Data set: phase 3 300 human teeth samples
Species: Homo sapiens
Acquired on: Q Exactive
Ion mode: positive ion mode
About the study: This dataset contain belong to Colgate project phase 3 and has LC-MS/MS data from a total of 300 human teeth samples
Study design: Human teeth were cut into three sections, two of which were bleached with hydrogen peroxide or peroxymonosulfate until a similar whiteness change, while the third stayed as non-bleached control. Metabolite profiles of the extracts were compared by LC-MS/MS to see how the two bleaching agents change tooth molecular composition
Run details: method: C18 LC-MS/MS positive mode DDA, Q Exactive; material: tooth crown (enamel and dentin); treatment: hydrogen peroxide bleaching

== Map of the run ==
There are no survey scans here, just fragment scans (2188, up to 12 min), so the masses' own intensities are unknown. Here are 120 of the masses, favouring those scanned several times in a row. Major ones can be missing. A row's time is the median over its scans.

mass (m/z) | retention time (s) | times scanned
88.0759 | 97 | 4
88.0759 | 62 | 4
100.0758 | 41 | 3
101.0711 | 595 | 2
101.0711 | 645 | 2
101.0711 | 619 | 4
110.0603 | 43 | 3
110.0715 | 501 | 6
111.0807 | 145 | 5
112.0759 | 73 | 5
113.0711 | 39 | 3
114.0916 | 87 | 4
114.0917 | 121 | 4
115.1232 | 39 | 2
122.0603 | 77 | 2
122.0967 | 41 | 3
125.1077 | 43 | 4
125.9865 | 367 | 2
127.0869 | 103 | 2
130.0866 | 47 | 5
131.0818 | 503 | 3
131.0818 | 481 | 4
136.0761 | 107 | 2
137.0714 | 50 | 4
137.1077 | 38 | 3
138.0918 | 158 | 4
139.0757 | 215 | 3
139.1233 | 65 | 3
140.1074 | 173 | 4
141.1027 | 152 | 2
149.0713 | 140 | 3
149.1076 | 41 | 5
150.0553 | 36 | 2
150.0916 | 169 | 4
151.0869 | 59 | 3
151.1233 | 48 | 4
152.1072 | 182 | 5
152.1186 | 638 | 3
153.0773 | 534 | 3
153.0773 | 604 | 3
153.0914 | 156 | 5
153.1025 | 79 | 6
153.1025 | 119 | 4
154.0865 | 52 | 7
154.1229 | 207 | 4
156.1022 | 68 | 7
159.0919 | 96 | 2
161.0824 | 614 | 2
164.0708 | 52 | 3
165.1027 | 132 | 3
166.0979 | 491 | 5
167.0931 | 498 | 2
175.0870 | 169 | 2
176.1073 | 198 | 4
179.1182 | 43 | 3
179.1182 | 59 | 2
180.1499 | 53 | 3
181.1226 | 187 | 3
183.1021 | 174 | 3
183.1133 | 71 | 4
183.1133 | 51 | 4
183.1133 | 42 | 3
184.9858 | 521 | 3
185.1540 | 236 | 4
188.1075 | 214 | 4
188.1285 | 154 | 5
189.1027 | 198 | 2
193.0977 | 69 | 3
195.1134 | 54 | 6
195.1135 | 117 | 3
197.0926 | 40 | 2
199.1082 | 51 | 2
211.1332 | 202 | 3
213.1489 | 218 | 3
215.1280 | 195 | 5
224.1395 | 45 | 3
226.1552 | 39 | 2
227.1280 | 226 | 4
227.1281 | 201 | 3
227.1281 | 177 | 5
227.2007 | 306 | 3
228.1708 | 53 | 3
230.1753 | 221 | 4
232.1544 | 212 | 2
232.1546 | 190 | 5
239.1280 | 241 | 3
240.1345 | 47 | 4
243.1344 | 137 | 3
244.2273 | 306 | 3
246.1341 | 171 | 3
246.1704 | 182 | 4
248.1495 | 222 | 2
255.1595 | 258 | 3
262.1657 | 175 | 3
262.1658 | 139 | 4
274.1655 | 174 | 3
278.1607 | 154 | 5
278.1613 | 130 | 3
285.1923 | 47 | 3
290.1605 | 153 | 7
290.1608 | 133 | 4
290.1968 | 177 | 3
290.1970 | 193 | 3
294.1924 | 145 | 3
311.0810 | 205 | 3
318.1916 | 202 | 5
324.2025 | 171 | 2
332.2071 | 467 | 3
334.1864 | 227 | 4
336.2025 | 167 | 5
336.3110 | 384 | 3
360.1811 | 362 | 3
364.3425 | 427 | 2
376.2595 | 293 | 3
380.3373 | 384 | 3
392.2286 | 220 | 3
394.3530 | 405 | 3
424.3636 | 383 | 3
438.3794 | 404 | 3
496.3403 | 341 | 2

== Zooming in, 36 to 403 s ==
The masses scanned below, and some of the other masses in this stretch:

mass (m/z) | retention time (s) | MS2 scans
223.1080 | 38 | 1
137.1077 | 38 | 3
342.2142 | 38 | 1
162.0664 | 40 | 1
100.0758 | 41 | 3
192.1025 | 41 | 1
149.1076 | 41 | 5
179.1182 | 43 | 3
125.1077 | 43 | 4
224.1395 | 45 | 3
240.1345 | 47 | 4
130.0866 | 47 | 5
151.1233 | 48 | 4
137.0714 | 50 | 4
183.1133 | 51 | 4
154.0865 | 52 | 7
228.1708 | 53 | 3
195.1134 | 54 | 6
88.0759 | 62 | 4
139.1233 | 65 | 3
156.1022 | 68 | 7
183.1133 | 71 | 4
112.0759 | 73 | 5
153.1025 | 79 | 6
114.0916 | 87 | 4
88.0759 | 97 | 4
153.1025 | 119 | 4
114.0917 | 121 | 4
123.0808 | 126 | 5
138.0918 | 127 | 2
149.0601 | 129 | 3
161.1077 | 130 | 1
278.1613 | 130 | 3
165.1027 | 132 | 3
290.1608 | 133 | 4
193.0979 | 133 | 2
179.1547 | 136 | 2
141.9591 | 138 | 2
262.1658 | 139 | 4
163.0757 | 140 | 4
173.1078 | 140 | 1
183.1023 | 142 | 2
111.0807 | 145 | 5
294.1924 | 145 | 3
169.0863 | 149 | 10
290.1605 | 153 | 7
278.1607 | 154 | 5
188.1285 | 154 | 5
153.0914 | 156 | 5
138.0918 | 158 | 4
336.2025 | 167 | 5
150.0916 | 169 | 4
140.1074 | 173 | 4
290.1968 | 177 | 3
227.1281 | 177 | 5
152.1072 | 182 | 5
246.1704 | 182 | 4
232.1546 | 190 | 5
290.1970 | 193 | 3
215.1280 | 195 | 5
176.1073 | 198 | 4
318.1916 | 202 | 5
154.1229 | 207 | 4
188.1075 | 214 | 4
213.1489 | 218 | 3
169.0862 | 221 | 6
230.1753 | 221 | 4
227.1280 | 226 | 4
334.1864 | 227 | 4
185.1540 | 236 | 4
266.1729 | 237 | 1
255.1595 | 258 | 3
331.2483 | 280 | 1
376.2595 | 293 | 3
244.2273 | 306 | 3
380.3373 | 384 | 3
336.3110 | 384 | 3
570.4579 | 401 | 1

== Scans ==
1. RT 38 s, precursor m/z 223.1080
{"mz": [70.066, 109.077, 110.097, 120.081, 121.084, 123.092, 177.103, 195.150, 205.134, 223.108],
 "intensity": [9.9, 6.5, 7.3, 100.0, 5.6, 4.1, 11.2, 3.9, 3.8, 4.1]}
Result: Likely formula C11H14N2O3 ([M+H]+, ion C11H15N2O3+). Confidence 0.97.
Peaks:
223.108: precursor
177.103: C10H13N2O+ loss of CH2O2
123.092: C7H11N2+
120.081: C8H10N+
110.097: C7H12N+
109.077: C6H9N2+
70.066: C4H8N+

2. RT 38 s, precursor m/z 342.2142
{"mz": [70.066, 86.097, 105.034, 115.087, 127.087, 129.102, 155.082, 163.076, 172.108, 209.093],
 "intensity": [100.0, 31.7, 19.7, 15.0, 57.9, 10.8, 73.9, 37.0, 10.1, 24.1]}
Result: Likely formula C15H27N5O4 ([M+H]+, ion C15H28N5O4+). Confidence 0.88.
Peaks:
209.093: C10H13N2O3+
172.108: C7H14N3O2+
163.076: C10H11O2+
155.082: C7H11N2O2+
129.102: C6H13N2O+
127.087: C6H11N2O+
115.087: C5H11N2O+
105.034: C7H5O+
86.097: C5H12N+
70.066: C4H8N+

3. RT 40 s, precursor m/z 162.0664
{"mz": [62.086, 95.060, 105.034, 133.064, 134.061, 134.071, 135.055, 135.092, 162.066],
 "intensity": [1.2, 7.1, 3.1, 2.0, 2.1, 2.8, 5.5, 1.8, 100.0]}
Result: Composition C8H8N3O+; not identified further. Confidence 0.96.
Peaks:
162.066: precursor
135.055: C7H7N2O+ loss of HCN
134.071: C7H8N3+ loss of CO
133.064: C7H7N3+•
105.034: C7H5O+ loss of CH3N3
95.060: C5H7N2+ loss of C3HNO

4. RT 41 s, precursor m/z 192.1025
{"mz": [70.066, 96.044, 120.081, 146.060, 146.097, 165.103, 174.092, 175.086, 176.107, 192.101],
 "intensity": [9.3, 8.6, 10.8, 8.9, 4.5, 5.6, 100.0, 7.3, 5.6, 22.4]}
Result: Composition C11H14NO2+; not identified further. Confidence 0.99.
Peaks:
192.101: precursor
174.092: C11H12NO+ loss of H2O
146.097: C10H12N+ loss of CH2O2
146.060: C9H8NO+ loss of C2H6O
120.081: C8H10N+ loss of C3H4O2
96.044: C5H6NO+ loss of C6H8O
70.066: C4H8N+

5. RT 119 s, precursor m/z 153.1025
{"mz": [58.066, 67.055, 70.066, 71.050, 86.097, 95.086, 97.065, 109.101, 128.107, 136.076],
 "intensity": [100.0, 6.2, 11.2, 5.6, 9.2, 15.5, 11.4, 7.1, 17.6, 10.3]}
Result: Composition C8H13N2O+; not identified further. Confidence 0.96.
Peaks:
136.076: C8H10NO+ loss of NH3
97.065: C6H9O+ loss of C2H4N2
95.086: C7H11+ loss of CH2N2O
86.097: C5H12N+ loss of C3HNO
71.050: C4H7O+ loss of C4H6N2
70.066: C4H8N+ loss of C4H5NO
67.055: C5H7+ loss of C3H6N2O
58.066: C3H8N+ loss of C5H5NO

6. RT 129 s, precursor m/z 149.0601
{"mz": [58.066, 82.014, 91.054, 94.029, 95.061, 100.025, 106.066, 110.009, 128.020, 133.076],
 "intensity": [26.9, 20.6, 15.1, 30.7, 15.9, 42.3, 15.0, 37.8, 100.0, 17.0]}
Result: Composition C9H9O2+; not identified further. A better scan would help confirm this. Some main peaks are unassigned, so the spectrum may be mixed.

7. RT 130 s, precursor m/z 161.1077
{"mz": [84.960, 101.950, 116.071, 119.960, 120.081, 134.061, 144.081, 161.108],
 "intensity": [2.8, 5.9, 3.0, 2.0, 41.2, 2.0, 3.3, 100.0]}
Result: Composition C10H13N2+; not identified further. Confidence 0.99.
Peaks:
161.108: precursor
144.081: C10H10N+ loss of NH3
120.081: C8H10N+ loss of C2H3N

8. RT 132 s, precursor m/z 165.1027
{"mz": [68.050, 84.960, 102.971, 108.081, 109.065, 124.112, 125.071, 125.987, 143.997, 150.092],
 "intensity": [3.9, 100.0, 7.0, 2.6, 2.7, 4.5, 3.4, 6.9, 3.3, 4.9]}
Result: Ion formula probably C9H13N2O+. A better scan would help confirm this. Some main peaks are unassigned, so the spectrum may be mixed.

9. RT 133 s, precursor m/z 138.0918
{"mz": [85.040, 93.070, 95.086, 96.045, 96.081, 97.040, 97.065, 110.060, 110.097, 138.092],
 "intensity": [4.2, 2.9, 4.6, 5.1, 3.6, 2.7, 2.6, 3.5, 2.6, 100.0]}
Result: Ion formula probably C8H12NO+. Confidence 0.68.
Ranked candidates for C8H11NO [M+H]+:
7-methylidene-2,5,6,8-tetrahydro-1H-pyrrolizin-3-one, C=C1CCN2C(=O)CCC12: 0.15
not listed: 0.85
Peaks:
138.092: precursor
110.097: C7H12N+ loss of CO
110.060: C6H8NO+ loss of C2H4
97.065: C6H9O+ loss of C2H3N
96.081: C6H10N+ loss of C2H2O
96.045: C5H6NO+ loss of C3H6
95.086: C7H11+ loss of HNCO
93.070: C7H9+ loss of CH3NO

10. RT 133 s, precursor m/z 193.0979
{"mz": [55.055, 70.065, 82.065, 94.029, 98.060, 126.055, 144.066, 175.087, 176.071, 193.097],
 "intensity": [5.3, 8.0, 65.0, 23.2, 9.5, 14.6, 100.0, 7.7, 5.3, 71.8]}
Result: Ion formula probably C10H13N2O2+. Confidence 0.59.
Peaks:
193.097: precursor
176.071: C10H10NO2+ loss of NH3
175.087: C10H11N2O+ loss of H2O
126.055: C6H8NO2+ loss of C4H5N
98.060: C5H8NO+ loss of C5H5NO
94.029: C5H4NO+ loss of C5H9NO
82.065: C5H8N+
70.065: C4H8N+
55.055: C4H7+

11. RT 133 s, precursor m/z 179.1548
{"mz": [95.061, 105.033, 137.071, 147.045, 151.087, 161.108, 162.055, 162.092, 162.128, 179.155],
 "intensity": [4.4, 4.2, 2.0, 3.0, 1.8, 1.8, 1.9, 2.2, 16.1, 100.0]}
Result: Ion formula probably C11H19N2+. Confidence 0.77.
Peaks:
179.155: precursor
162.128: C11H16N+ loss of NH3
95.061: C5H7N2+ loss of C6H12

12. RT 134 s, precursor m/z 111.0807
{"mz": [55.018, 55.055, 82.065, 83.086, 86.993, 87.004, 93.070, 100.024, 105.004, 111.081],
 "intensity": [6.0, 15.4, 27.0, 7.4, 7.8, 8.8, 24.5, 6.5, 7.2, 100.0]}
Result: Likely formula C7H10O ([M+H]+, ion C7H11O+).

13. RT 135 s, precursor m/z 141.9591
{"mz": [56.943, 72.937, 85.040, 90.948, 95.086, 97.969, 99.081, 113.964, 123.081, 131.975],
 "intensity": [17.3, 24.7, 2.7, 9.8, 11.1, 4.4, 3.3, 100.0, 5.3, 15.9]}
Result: Likely iron adduct ion: FeC3H4NO2+. Confidence 0.97.

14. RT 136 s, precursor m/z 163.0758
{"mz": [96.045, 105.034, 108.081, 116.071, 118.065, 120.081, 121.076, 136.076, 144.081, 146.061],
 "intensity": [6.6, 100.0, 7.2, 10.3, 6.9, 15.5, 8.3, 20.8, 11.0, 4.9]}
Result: By mass alone: 121.076 C7H9N2+, 118.065 C8H8N+, 96.045 C5H6NO+. No confident formula. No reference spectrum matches.

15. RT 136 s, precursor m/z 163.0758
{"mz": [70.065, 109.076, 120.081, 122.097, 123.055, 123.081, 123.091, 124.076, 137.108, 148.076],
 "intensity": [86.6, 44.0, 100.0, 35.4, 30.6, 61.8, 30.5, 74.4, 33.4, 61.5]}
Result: By mass alone: 123.081 C8H11O+, 123.055 C6H7N2O+, 109.076 C6H9N2+, 70.065 C4H8N+. No confident formula. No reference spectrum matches.

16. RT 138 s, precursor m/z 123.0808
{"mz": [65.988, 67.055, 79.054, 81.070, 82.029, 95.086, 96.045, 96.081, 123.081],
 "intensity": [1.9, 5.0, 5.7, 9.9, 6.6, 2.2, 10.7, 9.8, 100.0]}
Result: Likely formula C8H10O ([M+H]+, ion C8H11O+).

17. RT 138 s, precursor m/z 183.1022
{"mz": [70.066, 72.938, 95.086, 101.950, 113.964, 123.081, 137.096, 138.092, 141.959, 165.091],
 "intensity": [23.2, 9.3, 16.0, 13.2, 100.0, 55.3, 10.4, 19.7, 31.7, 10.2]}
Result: Precursor loses H2O to 165.091, CH2O2 to 137.096, C2H4O2 to 123.081. By mass alone: 138.092 C8H12NO+, 137.096 C9H13O+, 123.081 C8H11O+, 95.086 C7H11+. No confident formula. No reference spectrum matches.

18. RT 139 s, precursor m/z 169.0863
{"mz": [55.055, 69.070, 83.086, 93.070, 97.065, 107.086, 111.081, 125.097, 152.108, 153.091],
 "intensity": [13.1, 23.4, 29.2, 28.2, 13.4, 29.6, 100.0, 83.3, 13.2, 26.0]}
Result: Precursor loses CO2 to 125.097, C3H2O3 to 83.086. By mass alone: 125.097 C8H13O+, 111.081 C7H11O+, 107.086 C8H11+, 97.065 C6H9O+, 93.070 C7H9+, 83.086 C6H11+, 69.070 C5H9+, 55.055 C4H7+. No confident formula. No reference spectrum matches.

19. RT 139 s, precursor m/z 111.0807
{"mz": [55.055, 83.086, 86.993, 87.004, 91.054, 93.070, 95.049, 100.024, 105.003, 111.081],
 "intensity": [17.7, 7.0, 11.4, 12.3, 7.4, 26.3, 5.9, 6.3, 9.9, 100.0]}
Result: Precursor loses H2O to 93.070, CO to 83.086. By mass alone: 95.049 C6H7O+, 93.070 C7H9+, 83.086 C6H11+, 55.055 C4H7+. No confident formula. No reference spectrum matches.

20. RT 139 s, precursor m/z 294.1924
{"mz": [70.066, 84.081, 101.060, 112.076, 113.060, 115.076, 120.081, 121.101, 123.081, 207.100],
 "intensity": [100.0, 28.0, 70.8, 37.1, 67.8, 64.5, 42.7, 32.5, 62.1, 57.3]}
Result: Ion formula probably C13H28NO6+. A better scan would help confirm this. Confidence 0.79.
Peaks:
123.081: C8H11O+
121.101: C9H13+
115.076: C6H11O2+
113.060: C6H9O2+
101.060: C5H9O2+

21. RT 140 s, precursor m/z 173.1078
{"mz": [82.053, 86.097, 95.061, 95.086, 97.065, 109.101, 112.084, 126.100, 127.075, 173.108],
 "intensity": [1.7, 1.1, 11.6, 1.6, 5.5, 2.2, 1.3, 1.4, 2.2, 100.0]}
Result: Composition C11H13N2+; not identified further. Confidence 0.96.
Peaks:
173.108: precursor
95.086: C7H11+ loss of C4H2N2
95.061: C5H7N2+ loss of C6H6

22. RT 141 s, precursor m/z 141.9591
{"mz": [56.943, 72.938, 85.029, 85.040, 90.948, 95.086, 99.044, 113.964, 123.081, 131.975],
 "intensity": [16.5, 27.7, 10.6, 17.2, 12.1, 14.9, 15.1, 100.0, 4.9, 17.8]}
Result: Likely iron adduct ion: FeC3H4NO2+. Confidence 0.97.

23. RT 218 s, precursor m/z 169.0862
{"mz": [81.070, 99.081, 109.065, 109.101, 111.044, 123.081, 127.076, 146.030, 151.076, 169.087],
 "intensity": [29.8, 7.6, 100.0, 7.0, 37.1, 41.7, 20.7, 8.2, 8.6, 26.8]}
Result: Composition C9H13O3+; not identified further. Confidence 1.00.
Peaks:
169.087: precursor
151.076: C9H11O2+ loss of H2O
127.076: C7H11O2+ loss of C2H2O
123.081: C8H11O+ loss of CH2O2
111.044: C6H7O2+ loss of C3H6O
109.065: C7H9O+ loss of C2H4O2
99.081: C6H11O+ loss of C3H2O2
81.070: C6H9+ loss of C3H4O3

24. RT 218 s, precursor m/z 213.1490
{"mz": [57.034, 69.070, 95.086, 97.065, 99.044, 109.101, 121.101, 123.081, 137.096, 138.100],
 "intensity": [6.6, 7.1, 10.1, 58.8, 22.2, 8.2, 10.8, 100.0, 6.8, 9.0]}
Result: Composition C12H21O3+; not identified further. Confidence 1.00.
Peaks:
137.096: C9H13O+ loss of C3H8O2
123.081: C8H11O+ loss of C4H10O2
121.101: C9H13+ loss of C3H8O3
109.101: C8H13+
99.044: C5H7O2+
97.065: C6H9O+
95.086: C7H11+
69.070: C5H9+
57.034: C3H5O+

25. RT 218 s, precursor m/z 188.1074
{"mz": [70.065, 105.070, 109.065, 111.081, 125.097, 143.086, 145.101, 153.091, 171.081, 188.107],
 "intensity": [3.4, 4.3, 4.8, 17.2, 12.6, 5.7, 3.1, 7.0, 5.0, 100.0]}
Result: Composition C12H14NO+; not identified further. Confidence 0.99.
Peaks:
188.107: precursor
171.081: C12H11O+ loss of NH3
145.101: C11H13+ loss of HNCO
143.086: C11H11+ loss of CH3NO
111.081: C7H11O+ loss of C5H3N
109.065: C7H9O+ loss of C5H5N
105.070: C8H9+ loss of C4H5NO
70.065: C4H8N+

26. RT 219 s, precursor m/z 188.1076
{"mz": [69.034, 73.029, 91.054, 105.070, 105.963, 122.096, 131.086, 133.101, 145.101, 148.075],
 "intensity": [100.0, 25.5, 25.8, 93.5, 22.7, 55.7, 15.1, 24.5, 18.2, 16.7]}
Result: Composition C12H14NO+; not identified further. Confidence 0.98.
Peaks:
145.101: C11H13+ loss of HNCO
133.101: C10H13+ loss of C2HNO
131.086: C10H11+ loss of C2H3NO
122.096: C8H12N+ loss of C4H2O
105.070: C8H9+ loss of C4H5NO
91.054: C7H7+ loss of C5H7NO
69.034: C4H5O+

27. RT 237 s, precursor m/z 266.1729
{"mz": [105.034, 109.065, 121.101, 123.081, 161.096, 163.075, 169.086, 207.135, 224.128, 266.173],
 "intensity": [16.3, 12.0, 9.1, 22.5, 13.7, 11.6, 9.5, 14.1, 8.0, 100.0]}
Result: Likely formula C13H25NO3 ([M+Na]+, ion C13H25NNaO3+). This ion alone may not settle the call. Confidence 0.92.
Peaks:
266.173: precursor
207.135: C11H20NaO2+ loss of C2H5NO
169.086: C9H13O3+
161.096: C11H13O+
123.081: C8H11O+
121.101: C9H13+
109.065: C7H9O+
105.034: C7H5O+

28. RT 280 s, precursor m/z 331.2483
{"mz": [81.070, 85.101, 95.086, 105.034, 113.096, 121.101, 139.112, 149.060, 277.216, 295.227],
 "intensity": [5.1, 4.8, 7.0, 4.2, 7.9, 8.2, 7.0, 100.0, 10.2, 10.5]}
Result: Ion formula probably C18H35O5+. Confidence 0.51.
Peaks:
295.227: C18H31O3+ loss of 2 H2O
277.216: C18H29O2+ loss of 3 H2O
149.060: C9H9O2+
139.112: C9H15O+
121.101: C9H13+
113.096: C7H13O+
105.034: C7H5O+
95.086: C7H11+
85.101: C6H13+
81.070: C6H9+

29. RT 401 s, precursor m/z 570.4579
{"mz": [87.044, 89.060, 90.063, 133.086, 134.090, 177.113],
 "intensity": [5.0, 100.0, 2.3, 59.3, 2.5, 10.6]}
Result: Likely formula C29H60O9 ([M+NH4]+, ion C29H64NO9+). Confidence 0.95.
Ranked candidates for C29H60O9 [M+NH4]+:
CCCCCCCCCCCC(C)OCCOCCOCCOCCOCCOCCOCCOCCO: 0.26
CCCCCCCCCCCCCOCCOCCOCCOCCOCCOCCOCCOCCO: 0.14
CCCCCCCCCCC(CC)OCCOCCOCCOCCOCCOCCOCCOCCO (in silico): 0.04
CCCCCCC(CCCCCC)OCCOCCOCCOCCOCCOCCOCCOCCO (in silico): 0.03
not listed: 0.53
Peaks:
177.113: C8H17O4+
133.086: C6H13O3+
89.060: C4H9O2+
87.044: C4H7O2+

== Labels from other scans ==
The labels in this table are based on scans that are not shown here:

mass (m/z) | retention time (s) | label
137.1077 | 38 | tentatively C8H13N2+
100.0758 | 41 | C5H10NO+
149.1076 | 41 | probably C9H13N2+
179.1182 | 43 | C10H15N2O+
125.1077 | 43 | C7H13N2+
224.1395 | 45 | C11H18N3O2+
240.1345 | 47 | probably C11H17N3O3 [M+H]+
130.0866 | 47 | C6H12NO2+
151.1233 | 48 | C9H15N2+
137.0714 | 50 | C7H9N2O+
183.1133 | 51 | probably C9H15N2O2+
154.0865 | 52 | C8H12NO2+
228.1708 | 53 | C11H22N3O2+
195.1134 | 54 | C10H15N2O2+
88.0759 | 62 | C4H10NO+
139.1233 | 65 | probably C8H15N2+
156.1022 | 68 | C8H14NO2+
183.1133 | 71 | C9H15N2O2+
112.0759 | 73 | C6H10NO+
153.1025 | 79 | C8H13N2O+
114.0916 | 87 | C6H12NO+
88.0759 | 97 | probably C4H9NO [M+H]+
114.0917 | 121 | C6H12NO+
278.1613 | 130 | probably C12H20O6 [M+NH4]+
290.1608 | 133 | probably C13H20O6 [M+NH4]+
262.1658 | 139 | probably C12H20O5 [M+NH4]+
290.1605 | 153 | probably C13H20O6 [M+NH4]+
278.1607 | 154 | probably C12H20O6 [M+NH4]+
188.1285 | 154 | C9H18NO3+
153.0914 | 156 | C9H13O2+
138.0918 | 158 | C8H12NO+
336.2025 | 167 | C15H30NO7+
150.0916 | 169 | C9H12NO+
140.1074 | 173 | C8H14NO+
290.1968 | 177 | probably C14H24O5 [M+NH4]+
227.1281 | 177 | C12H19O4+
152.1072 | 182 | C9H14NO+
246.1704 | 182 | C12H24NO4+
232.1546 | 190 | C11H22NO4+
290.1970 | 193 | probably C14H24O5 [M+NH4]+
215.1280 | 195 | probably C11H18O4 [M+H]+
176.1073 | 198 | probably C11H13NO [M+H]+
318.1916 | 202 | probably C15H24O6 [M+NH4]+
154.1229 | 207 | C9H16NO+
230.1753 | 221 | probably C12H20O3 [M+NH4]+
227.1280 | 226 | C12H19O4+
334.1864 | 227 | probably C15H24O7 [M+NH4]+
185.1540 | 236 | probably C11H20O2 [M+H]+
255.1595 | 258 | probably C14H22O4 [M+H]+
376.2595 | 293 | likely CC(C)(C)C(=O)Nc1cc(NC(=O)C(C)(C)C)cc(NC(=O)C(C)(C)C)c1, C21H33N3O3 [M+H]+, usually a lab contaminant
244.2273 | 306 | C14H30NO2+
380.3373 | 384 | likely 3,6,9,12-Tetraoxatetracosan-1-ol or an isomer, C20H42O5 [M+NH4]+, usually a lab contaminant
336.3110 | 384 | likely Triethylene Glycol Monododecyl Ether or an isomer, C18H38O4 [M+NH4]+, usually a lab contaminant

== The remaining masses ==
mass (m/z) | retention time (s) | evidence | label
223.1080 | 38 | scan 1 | probably C11H14N2O3 [M+H]+
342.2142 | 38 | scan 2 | probably C15H27N5O4 [M+H]+
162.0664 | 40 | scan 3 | C8H8N3O+
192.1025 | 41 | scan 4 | C11H14NO2+
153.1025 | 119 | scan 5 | C8H13N2O+
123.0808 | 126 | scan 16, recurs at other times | probably C8H10O [M+H]+ (perhaps background, or a peak's tail)
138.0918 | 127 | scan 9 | tentatively C8H12NO+
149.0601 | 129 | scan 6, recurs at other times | probably C9H9O2+ (the spectrum may be mixed) (perhaps background, or a peak's tail)
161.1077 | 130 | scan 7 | C10H13N2+
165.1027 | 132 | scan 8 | tentatively C9H13N2O+ (the spectrum may be mixed)
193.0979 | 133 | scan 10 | tentatively C10H13N2O2+
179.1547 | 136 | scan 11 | tentatively C11H19N2+
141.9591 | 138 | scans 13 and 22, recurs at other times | probably an iron adduct ion (perhaps background, or a peak's tail)
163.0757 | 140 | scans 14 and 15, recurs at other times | unlabelled (perhaps background, or a peak's tail)
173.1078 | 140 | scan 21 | C11H13N2+
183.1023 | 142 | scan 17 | unlabelled
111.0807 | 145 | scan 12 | probably C7H10O [M+H]+
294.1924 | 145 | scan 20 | tentatively C13H28NO6+
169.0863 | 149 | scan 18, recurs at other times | unlabelled (perhaps background, or a peak's tail)
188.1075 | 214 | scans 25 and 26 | C12H14NO+
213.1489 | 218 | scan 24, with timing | probably [M+H]+ of the molecule that gives 230.1753 (C12H20O3)
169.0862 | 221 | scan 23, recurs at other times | C9H13O3+ (perhaps background, or a peak's tail)
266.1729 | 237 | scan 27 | probably C13H25NO3 [M+Na]+
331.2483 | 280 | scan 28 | tentatively C18H35O5+
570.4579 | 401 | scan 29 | probably C29H60O9 [M+NH4]+

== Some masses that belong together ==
- At 221 s, 2 masses probably come from one molecule, C12H20O3: 230.1753 [M+NH4]+ and 213.1489 [M+H]+.